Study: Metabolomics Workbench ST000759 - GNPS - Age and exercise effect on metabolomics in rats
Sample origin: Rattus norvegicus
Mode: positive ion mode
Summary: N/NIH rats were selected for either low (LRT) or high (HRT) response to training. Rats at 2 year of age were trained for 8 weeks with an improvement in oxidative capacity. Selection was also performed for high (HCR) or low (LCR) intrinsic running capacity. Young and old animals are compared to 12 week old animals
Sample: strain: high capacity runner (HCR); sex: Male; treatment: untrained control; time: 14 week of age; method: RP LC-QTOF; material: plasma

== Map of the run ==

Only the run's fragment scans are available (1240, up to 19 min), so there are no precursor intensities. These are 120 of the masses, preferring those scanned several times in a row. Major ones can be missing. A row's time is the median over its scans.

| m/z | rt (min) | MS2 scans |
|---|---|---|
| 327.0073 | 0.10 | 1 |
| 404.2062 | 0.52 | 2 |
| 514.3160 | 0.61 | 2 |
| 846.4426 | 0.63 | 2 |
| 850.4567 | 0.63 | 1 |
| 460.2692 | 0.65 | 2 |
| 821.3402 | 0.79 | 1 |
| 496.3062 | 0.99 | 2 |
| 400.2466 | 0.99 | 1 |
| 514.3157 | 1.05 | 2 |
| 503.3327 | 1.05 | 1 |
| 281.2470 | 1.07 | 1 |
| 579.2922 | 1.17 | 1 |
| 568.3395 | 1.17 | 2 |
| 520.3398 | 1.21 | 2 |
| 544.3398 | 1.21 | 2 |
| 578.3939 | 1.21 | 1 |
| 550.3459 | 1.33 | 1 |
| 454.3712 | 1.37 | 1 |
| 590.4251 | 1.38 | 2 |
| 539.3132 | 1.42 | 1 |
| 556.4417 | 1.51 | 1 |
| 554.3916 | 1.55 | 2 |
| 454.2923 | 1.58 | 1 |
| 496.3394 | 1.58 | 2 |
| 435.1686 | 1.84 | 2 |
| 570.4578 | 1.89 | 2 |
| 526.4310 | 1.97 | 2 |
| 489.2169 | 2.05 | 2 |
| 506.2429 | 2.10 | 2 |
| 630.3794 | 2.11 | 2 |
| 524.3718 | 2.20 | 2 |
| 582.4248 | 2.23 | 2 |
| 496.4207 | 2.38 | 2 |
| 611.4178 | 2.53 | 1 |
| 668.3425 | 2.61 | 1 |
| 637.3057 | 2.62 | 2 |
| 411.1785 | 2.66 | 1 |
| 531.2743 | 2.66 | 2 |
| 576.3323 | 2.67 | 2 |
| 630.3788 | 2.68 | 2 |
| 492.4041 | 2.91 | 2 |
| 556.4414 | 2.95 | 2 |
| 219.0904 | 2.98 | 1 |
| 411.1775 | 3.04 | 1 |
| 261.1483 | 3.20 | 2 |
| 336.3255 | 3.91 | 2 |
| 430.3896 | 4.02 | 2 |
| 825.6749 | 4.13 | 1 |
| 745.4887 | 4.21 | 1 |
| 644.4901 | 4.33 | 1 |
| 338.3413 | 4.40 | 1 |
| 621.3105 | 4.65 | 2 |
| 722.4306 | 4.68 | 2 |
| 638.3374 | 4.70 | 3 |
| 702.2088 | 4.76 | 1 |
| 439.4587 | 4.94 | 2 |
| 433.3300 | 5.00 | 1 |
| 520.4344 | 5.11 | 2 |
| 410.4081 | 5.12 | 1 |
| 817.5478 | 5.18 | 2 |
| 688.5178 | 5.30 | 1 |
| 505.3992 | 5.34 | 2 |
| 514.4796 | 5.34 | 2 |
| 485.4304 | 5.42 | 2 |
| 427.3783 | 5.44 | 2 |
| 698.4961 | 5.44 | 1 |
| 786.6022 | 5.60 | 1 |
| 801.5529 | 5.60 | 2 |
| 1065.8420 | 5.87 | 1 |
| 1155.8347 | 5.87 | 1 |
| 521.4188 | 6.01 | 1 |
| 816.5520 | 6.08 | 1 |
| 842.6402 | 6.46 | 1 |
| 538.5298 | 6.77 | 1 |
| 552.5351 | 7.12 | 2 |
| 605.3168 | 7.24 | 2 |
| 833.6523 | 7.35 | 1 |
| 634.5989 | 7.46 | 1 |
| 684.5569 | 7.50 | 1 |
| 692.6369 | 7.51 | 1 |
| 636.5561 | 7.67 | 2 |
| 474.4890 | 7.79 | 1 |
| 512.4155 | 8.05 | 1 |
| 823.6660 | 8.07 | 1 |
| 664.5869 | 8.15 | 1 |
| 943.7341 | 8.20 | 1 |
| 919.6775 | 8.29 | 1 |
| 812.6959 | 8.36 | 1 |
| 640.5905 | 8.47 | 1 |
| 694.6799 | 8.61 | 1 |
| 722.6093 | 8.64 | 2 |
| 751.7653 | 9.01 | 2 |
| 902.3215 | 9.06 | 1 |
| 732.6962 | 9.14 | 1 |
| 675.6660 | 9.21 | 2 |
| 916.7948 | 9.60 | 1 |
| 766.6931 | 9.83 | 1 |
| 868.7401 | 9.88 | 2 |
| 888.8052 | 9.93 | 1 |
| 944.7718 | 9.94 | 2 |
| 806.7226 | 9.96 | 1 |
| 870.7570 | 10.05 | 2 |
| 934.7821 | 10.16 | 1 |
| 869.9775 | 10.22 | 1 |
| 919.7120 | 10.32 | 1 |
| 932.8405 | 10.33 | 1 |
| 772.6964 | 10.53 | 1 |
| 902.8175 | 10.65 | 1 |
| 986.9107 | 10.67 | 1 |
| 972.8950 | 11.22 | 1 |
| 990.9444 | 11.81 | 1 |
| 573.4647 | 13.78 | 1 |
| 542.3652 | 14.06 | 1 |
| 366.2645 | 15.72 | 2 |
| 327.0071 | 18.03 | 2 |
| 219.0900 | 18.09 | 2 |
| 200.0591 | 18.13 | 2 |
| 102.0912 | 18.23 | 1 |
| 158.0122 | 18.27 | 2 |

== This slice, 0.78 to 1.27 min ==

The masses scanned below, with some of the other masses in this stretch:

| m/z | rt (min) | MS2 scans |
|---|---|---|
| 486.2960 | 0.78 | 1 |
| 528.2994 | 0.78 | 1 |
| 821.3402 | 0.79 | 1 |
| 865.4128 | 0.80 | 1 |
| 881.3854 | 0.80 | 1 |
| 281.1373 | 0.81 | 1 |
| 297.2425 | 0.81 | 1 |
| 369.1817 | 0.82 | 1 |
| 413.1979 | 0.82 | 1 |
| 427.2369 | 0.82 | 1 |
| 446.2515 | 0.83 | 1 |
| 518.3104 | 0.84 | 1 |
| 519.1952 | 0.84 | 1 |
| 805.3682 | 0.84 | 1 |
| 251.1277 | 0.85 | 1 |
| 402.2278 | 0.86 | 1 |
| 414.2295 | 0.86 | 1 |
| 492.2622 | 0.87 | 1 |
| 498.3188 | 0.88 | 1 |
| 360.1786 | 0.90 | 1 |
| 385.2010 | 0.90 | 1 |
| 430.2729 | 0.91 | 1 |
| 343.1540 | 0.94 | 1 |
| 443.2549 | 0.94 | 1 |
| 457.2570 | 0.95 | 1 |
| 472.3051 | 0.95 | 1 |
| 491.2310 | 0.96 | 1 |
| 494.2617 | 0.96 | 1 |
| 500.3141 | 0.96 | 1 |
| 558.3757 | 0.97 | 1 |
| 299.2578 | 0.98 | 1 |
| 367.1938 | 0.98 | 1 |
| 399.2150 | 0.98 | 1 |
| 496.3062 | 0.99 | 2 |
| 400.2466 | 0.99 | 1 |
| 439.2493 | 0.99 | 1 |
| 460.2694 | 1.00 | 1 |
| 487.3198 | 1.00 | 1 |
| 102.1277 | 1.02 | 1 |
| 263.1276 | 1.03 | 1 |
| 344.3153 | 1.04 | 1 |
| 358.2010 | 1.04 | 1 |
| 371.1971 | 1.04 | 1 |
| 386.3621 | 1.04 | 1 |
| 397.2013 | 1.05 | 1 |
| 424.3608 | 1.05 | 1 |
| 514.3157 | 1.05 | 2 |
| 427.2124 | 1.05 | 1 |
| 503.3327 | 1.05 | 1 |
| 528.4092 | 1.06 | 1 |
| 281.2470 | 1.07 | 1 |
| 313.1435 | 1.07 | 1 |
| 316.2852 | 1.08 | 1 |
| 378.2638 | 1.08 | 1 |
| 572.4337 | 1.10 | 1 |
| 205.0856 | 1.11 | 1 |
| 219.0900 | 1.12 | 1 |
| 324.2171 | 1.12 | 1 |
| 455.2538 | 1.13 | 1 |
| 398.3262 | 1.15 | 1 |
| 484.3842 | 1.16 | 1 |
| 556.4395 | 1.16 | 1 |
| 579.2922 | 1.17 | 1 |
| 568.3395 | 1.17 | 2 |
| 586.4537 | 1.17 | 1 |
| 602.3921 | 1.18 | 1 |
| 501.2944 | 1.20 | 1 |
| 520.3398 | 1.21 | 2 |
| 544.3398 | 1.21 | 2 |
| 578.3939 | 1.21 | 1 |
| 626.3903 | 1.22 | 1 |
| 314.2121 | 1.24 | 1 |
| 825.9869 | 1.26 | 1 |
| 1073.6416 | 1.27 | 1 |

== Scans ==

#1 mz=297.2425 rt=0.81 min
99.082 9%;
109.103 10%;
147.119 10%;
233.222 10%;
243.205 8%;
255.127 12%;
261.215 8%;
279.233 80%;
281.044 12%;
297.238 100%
Neutral losses: H2O to 279.233. Ranked ion formulas (unconfirmed): C18H33O3+ 0.45.

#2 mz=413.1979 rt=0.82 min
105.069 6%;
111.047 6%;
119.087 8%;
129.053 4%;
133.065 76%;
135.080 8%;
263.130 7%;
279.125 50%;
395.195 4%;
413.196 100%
Likely formula C24H28O6 ([M+H]+, ion C24H29O6+).
Annotated peaks:
m/z 105.069 C8H9+
m/z 133.065 C9H9O+
m/z 135.080 C9H11O+
m/z 263.130 C15H19O4+
m/z 279.125 C15H19O5+
m/z 413.196 precursor

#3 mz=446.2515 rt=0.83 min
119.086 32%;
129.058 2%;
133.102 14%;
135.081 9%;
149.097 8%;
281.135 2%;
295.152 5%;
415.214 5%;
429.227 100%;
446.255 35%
Neutral losses: NH3 to 429.227. Fragments with one fitting formula: 149.097 C10H13O+, 133.102 C10H13+, 119.086 C9H11+.

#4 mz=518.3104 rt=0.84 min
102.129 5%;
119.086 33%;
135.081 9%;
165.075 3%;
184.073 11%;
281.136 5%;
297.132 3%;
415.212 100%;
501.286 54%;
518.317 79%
Neutral losses: NH3 to 501.286. Ranked ion formulas (unconfirmed): C29H44NO7+ 0.60; C27H45NNaO7+ 0.10. The first would be C29H40O7 as [M+NH4]+. Assuming C29H44NO7+: fragment formulas: 501.286 C29H41O7+, 415.212 C24H31O6+, 135.081 C9H11O+, 119.086 C9H11+.

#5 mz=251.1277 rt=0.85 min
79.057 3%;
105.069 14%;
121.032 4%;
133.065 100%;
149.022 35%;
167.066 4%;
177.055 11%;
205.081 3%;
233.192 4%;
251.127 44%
Ion formula probably C14H19O4+. The call may need more than this one scan.
Annotated peaks:
m/z 133.065 C9H9O+
m/z 149.022 C8H5O3+
m/z 177.055 C10H9O3+ (C4H10O lost)
m/z 251.127 precursor

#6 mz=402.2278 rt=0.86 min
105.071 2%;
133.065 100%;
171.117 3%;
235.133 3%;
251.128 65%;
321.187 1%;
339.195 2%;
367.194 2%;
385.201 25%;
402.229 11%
Ion formula probably C23H32NO5+.
Annotated peaks:
m/z 133.065 C9H9O+
m/z 251.128 C14H19O4+
m/z 385.201 C23H29O5+ (NH3 lost)
m/z 402.229 precursor

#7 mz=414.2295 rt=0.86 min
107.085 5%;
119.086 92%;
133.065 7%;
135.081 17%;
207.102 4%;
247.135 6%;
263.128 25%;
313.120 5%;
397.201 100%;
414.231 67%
Neutral losses: NH3 to 397.201. Ranked ion formulas (unconfirmed): C24H32NO5+ 0.59. The first would be C24H28O5 as [M+NH4]+. Assuming C24H32NO5+: assigned product ions: 397.201 C24H29O5+, 263.128 C15H19O4+, 207.102 C12H15O3+, 135.081 C9H11O+, 133.065 C9H9O+, 119.086 C9H11+, 107.085 C8H11+. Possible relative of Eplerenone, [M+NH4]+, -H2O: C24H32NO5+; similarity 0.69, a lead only.

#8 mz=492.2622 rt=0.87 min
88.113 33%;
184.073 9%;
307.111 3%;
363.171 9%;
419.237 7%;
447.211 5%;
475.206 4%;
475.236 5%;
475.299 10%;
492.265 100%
Neutral losses: NH3 to 475.236. Fragments with one fitting formula: 88.113 C5H14N+.

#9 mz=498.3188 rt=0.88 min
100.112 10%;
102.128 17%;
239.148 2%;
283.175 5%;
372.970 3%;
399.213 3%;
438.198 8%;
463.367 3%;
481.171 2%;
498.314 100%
Fragments with one fitting formula: 102.128 C6H16N+, 100.112 C6H14N+.

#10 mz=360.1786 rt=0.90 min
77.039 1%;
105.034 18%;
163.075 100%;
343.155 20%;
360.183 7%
[M+NH4]+ of C20H22O5; a weak lead is Di(propylene glycol) dibenzoate, CC(COCC(C)OC(=O)c1ccccc1)OC(=O)c1ccccc1 or something close to it.
Candidates for C20H22O5 [M+NH4]+, with the chance of each:
Di(propylene glycol) dibenzoate, CC(COCC(C)OC(=O)c1ccccc1)OC(=O)c1ccccc1 (0.40)
3-(3-benzoyloxypropoxy)propyl benzoate, O=C(OCCCOCCCOC(=O)c1ccccc1)c1ccccc1 (0.08)
2-(2-benzoyloxypropoxy)propyl benzoate, CC(COC(=O)c1ccccc1)OCC(C)OC(=O)c1ccccc1 (0.04)
2-(1-benzoyloxypropan-2-yloxy)propyl benzoate, CC(COC(=O)c1ccccc1)OC(C)COC(=O)c1ccccc1 (0.03)
none of these (0.45)
Annotated peaks:
m/z 105.034 C7H5O+
m/z 163.075 C10H11O2+
m/z 343.155 C20H23O5+ (NH3 lost)
m/z 360.183 precursor

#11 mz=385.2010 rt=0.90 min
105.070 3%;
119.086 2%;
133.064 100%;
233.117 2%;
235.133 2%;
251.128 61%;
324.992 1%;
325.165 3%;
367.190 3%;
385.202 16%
Ion formula C23H29O5+; adduct and structure open.
Annotated peaks:
m/z 133.064 C9H9O+
m/z 251.128 C14H19O4+
m/z 385.202 precursor

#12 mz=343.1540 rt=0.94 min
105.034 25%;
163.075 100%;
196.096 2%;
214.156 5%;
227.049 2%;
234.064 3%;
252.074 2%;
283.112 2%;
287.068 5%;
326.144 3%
Comes out with scan 10, and together they fit one molecule, C20H22O5, as [M+NH4]+ there and [M+H]+ here. [M+H]+ of C20H22O5; probably Di(propylene glycol) dibenzoate, CC(COCC(C)OC(=O)c1ccccc1)OC(=O)c1ccccc1 or a near isomer. A better scan would help confirm this.
Candidates for C20H22O5 [M+H]+, with the chance of each:
Di(propylene glycol) dibenzoate, CC(COCC(C)OC(=O)c1ccccc1)OC(=O)c1ccccc1 (0.33)
3-(3-benzoyloxypropoxy)propyl benzoate, O=C(OCCCOCCCOC(=O)c1ccccc1)c1ccccc1 (0.04)
2-(2-benzoyloxypropoxy)propyl benzoate, CC(COC(=O)c1ccccc1)OCC(C)OC(=O)c1ccccc1 (0.04)
none of these (0.59)
Annotated peaks:
m/z 105.034 C7H5O+
m/z 163.075 C10H11O2+

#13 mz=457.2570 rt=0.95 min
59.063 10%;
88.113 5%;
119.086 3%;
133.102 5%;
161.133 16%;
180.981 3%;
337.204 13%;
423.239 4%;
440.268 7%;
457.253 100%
Fragments with one fitting formula: 161.133 C12H17+, 133.102 C10H13+, 119.086 C9H11+, 88.113 C5H14N+.

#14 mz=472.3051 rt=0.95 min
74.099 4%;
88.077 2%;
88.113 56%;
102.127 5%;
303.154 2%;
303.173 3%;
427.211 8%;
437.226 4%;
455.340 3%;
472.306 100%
Fragments with one fitting formula: 102.127 C6H16N+, 88.113 C5H14N+.

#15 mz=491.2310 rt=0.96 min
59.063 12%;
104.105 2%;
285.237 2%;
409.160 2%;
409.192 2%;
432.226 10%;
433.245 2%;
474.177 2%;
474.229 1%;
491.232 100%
Ion formula probably C24H35N4O5S+. The call may need more than this one scan.

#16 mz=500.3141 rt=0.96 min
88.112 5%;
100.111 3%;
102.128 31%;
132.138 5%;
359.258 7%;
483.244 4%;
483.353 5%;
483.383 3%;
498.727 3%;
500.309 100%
Fragments with one fitting formula: 132.138 C7H18NO+, 102.128 C6H16N+, 100.111 C6H14N+, 88.112 C5H14N+.

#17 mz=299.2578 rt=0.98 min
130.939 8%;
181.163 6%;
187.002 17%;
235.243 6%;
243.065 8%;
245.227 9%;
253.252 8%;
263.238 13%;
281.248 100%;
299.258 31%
Likely formula C18H34O3 ([M+H]+, ion C18H35O3+). Class: Fatty Acyls.
Candidates for C18H34O3 [M+H]+, with the chance of each:
10-Oxooctadecanoic acid, CCCCCCCCC(=O)CCCCCCCCC(=O)O (0.16)
FA 18:1+1O, CCCCCCCCC1OC1CCCCCCCC(=O)O (0.07)
9-Oxooctadecanoic acid, CCCCCCCCCC(=O)CCCCCCCC(=O)O (0.04)
8-oxo-octadecanoic acid, CCCCCCCCCCC(=O)CCCCCCC(=O)O (0.04)
none of these (0.69)
Annotated peaks:
m/z 235.243 C17H31+ (CH2O2 + H2O lost)
m/z 245.227 C18H29+ (3 H2O lost)
m/z 253.252 C17H33O+ (CH2O2 lost)
m/z 263.238 C18H31O+ (2 H2O lost)
m/z 281.248 C18H33O2+ (H2O lost)
m/z 299.258 precursor

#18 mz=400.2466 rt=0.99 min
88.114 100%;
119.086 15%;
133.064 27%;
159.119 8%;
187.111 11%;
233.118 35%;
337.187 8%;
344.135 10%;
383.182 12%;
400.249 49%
Ion formula probably C22H35NNaO4+. This ion alone may not settle the call.

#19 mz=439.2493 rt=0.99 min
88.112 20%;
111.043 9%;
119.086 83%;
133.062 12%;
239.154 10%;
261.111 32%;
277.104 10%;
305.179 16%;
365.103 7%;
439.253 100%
Fragments with one fitting formula: 119.086 C9H11+, 88.112 C5H14N+.

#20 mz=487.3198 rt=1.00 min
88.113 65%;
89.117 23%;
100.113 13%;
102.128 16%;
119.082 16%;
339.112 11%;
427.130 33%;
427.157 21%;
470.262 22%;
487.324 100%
Fragments with one fitting formula: 102.128 C6H16N+, 100.113 C6H14N+, 88.113 C5H14N+.

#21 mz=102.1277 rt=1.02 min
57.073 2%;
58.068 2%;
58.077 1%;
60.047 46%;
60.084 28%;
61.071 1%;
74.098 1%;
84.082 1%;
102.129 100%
Ion formula probably C6H16N+.

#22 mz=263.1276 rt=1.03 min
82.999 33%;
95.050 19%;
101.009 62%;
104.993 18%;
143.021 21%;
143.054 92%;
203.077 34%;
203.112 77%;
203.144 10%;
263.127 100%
Ion formula probably C15H19O4+. The call may need more than this one scan. Much of the strong signal is not assigned to this ion.

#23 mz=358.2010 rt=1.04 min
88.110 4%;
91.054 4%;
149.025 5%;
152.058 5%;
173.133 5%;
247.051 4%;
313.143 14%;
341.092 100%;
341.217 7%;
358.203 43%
Ion formula probably C21H28NO4+. The call may need more than this one scan. Much of the strong signal is not assigned to this ion.

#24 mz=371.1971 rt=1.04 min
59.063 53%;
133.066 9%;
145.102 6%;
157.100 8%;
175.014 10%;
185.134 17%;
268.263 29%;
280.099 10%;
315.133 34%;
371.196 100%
Neutral losses: C4H8 to 315.133. Fragments with one fitting formula: 145.102 C11H13+.

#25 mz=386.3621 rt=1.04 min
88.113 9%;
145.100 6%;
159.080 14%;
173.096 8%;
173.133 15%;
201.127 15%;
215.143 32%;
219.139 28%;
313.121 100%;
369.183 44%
Fragments with one fitting formula: 173.133 C13H17+, 88.113 C5H14N+.

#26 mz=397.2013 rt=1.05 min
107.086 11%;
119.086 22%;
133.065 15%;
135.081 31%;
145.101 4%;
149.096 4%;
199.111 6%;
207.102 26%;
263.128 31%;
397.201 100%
Ion formula probably C24H29O5+.
Candidates for C24H30O6 [M+H-H2O]+, with the chance of each:
Dimethyldibenzylidene sorbitol, Cc1ccc(C2OC3COC(c4ccc(C)c(C)c4)OC3C(C(O)CO)O2)cc1C (0.10)
Cc1cc(C)cc(C2OC3COC(c4cc(C)cc(C)c4)OC3C(C(O)CO)O2)c1 (0.03)
none of these (0.87)
Annotated peaks:
m/z 107.086 C8H11+
m/z 119.086 C9H11+
m/z 133.065 C9H9O+
m/z 135.081 C9H11O+
m/z 145.101 C11H13+
m/z 149.096 C10H13O+
m/z 199.111 C14H15O+
m/z 207.102 C12H15O3+
m/z 263.128 C15H19O4+
m/z 397.201 precursor

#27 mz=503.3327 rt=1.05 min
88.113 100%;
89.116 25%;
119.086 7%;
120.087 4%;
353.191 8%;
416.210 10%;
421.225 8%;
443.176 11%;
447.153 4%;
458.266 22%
Fragments with one fitting formula: 119.086 C9H11+, 88.113 C5H14N+.

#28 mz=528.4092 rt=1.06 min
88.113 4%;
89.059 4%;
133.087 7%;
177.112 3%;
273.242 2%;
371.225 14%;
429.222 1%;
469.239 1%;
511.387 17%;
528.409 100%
Ion formula C26H58NO9+; adduct and structure open. Class: Organooxygen compounds.
Annotated peaks:
m/z 89.059 C4H9O2+
m/z 133.087 C6H13O3+
m/z 177.112 C8H17O4+
m/z 273.242 C16H33O3+
m/z 371.225 C16H35O9+
m/z 511.387 C26H55O9+ (NH3 lost)
m/z 528.409 precursor

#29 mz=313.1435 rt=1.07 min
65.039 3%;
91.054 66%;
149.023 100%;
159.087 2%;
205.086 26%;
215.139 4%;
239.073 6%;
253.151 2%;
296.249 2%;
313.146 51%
Ion formula C19H21O4+; adduct and structure open. Class: Benzene and substituted derivatives. May be an in-source fragment.
Annotated peaks:
m/z 91.054 C7H7+
m/z 149.023 C8H5O3+
m/z 205.086 C12H13O3+
m/z 313.146 precursor

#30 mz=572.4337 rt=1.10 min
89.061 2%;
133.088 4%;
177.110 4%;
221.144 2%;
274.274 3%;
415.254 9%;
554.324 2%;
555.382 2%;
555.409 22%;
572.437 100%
Likely formula C28H58O10 ([M+NH4]+, ion C28H62NO10+). Class: Organooxygen compounds.
Candidates for C28H58O10 [M+NH4]+, with the chance of each:
CCCCCCCCCCOCCOCCOCCOCCOCCOCCOCCOCCOCCO (0.52)
CC(C)CCCCCCCOCCOCCOCCOCCOCCOCCOCCOCCOCCO (0.06)
none of these (0.42)
Annotated peaks:
m/z 89.061 C4H9O2+
m/z 274.274 C16H36NO2+
m/z 415.254 C18H39O10+
m/z 555.409 C28H59O10+ (NH3 lost)
m/z 572.437 precursor

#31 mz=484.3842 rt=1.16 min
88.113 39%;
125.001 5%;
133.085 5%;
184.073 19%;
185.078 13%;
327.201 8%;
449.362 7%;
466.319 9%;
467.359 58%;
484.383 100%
Neutral losses: NH3 to 467.359. Fragments with one fitting formula: 88.113 C5H14N+.

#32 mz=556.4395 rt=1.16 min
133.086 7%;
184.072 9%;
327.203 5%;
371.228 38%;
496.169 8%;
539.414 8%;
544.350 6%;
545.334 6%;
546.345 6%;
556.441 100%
Likely formula C28H58O9 ([M+NH4]+, ion C28H62NO9+).
Candidates for C28H58O9 [M+NH4]+, with the chance of each:
Octaethylene glycol monododecyl ether, CCCCCCCCCCCCOCCOCCOCCOCCOCCOCCOCCOCCO (0.47)
none of these (0.53)
Annotated peaks:
m/z 133.086 C6H13O3+
m/z 327.203 C14H31O8+
m/z 371.228 C16H35O9+
m/z 539.414 C28H59O9+ (NH3 lost)
m/z 556.441 precursor

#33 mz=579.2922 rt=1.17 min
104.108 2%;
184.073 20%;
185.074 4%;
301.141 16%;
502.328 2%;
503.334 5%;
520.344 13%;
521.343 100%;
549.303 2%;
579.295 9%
Ion formula probably C32H44NaO8+. This ion alone may not settle the call. Much of the strong signal is not assigned to this ion.

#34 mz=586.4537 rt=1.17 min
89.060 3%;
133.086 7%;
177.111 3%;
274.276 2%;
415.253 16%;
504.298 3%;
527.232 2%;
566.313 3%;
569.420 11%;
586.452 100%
Ion formula probably C29H64NO10+. The call may need more than this one scan.
Candidates for C29H60O10 [M+NH4]+, with the chance of each:
CCOC(C)COC(C)COC(C)COC(C)COC(C)COC(C)COC(C)COC(C)COC(C)CO (0.15)
CCOCC(C)OCC(C)OCC(C)OCC(C)OCC(C)OCC(C)OCC(C)OCC(C)OCC(C)O (0.09)
none of these (0.76)
Annotated peaks:
m/z 89.060 C4H9O2+
m/z 133.086 C6H13O3+
m/z 274.276 C16H36NO2+
m/z 415.253 C18H39O10+
m/z 586.452 precursor

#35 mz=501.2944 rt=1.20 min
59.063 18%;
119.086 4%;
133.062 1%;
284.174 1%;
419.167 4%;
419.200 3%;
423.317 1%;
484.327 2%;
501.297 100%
Ion formula probably C24H47NaO7P+. This ion alone may not settle the call.

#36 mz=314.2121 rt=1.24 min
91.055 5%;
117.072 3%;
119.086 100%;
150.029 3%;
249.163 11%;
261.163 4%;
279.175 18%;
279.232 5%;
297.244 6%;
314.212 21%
Likely formula C20H24O2 ([M+NH4]+, ion C20H28NO2+).
Annotated peaks:
m/z 91.055 C7H7+
m/z 119.086 C9H11+
m/z 249.163 C19H21+
m/z 261.163 C20H21+ (2 H2O + NH3 lost)
m/z 279.175 C20H23O+ (H2O + NH3 lost)
m/z 314.212 precursor

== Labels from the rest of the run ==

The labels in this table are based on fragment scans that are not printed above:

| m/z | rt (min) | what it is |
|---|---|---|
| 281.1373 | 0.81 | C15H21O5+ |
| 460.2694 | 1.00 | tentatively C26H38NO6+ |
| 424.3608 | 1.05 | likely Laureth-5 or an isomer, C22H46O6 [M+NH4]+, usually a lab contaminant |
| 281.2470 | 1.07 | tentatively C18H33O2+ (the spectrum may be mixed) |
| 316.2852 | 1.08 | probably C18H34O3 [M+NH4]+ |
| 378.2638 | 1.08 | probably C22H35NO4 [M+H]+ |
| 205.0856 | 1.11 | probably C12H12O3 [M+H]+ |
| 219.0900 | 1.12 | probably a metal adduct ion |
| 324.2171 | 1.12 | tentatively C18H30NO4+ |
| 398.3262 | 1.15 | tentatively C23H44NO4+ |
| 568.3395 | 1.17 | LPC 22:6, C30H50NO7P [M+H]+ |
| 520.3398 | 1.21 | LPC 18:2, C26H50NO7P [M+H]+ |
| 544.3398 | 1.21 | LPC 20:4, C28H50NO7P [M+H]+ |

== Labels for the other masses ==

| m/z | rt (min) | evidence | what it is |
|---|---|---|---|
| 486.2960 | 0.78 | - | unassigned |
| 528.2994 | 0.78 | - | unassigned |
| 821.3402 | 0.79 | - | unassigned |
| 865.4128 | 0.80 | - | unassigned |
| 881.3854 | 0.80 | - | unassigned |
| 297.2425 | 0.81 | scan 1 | unassigned |
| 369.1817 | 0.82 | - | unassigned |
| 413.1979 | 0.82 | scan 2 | probably C24H28O6 [M+H]+ |
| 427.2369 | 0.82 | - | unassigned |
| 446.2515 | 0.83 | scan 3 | unassigned |
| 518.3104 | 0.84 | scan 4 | unassigned |
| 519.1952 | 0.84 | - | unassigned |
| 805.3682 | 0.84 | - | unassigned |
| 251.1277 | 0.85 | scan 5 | tentatively C14H19O4+ |
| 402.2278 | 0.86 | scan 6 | tentatively C23H32NO5+ |
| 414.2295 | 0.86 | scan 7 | unassigned |
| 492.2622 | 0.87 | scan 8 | unassigned |
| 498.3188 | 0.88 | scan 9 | unassigned |
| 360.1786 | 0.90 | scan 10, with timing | probably [M+NH4]+ of the molecule that gives 343.1540 (likely Di(propylene glycol) dibenzoate or an isomer), usually a lab contaminant |
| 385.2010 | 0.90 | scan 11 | C23H29O5+ |
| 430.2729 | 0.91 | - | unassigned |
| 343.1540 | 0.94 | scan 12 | likely Di(propylene glycol) dibenzoate or an isomer, C20H22O5 [M+H]+, usually a lab contaminant |
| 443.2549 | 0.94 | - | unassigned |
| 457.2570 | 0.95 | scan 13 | unassigned |
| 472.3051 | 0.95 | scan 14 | unassigned |
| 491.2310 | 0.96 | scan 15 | tentatively C24H35N4O5S+ |
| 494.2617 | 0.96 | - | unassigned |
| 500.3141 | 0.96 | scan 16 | unassigned |
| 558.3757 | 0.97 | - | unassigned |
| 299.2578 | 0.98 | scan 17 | probably C18H34O3 [M+H]+ |
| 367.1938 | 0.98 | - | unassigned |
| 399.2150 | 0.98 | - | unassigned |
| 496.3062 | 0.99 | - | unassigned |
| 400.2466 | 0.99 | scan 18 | tentatively C22H35NNaO4+ |
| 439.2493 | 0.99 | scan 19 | unassigned |
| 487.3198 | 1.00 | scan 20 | unassigned |
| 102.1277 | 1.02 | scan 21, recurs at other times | tentatively C6H16N+ (perhaps background, or a peak's tail) |
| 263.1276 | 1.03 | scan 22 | tentatively C15H19O4+ (the spectrum may be mixed) |
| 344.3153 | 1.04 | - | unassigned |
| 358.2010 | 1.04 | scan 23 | tentatively C21H28NO4+ (the spectrum may be mixed) |
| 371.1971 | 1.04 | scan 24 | unassigned |
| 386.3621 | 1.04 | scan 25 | unassigned |
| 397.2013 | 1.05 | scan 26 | tentatively C24H29O5+ |
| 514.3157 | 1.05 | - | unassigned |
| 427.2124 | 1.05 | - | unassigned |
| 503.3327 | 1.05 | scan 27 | unassigned |
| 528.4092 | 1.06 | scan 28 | C26H58NO9+ |
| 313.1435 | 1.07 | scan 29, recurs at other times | C19H21O4+ (perhaps background, or a peak's tail) |
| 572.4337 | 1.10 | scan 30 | probably C28H58O10 [M+NH4]+ |
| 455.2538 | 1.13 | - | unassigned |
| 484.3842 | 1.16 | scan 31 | unassigned |
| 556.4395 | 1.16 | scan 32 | probably C28H58O9 [M+NH4]+ |
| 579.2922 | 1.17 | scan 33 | tentatively C32H44NaO8+ (the spectrum may be mixed) |
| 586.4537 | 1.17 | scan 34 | tentatively C29H64NO10+ |
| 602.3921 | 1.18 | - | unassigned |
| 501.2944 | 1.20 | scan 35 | tentatively C24H47NaO7P+ |
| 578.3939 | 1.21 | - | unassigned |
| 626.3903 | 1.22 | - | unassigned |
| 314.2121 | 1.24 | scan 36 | probably C20H24O2 [M+NH4]+ |
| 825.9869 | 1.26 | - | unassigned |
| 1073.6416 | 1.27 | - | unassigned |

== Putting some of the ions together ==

- At 0.94 min, 2 masses probably come from one molecule, likely Di(propylene glycol) dibenzoate or an isomer (C20H22O5), usually a lab contaminant: 343.1540 [M+H]+ and 360.1786 [M+NH4]+.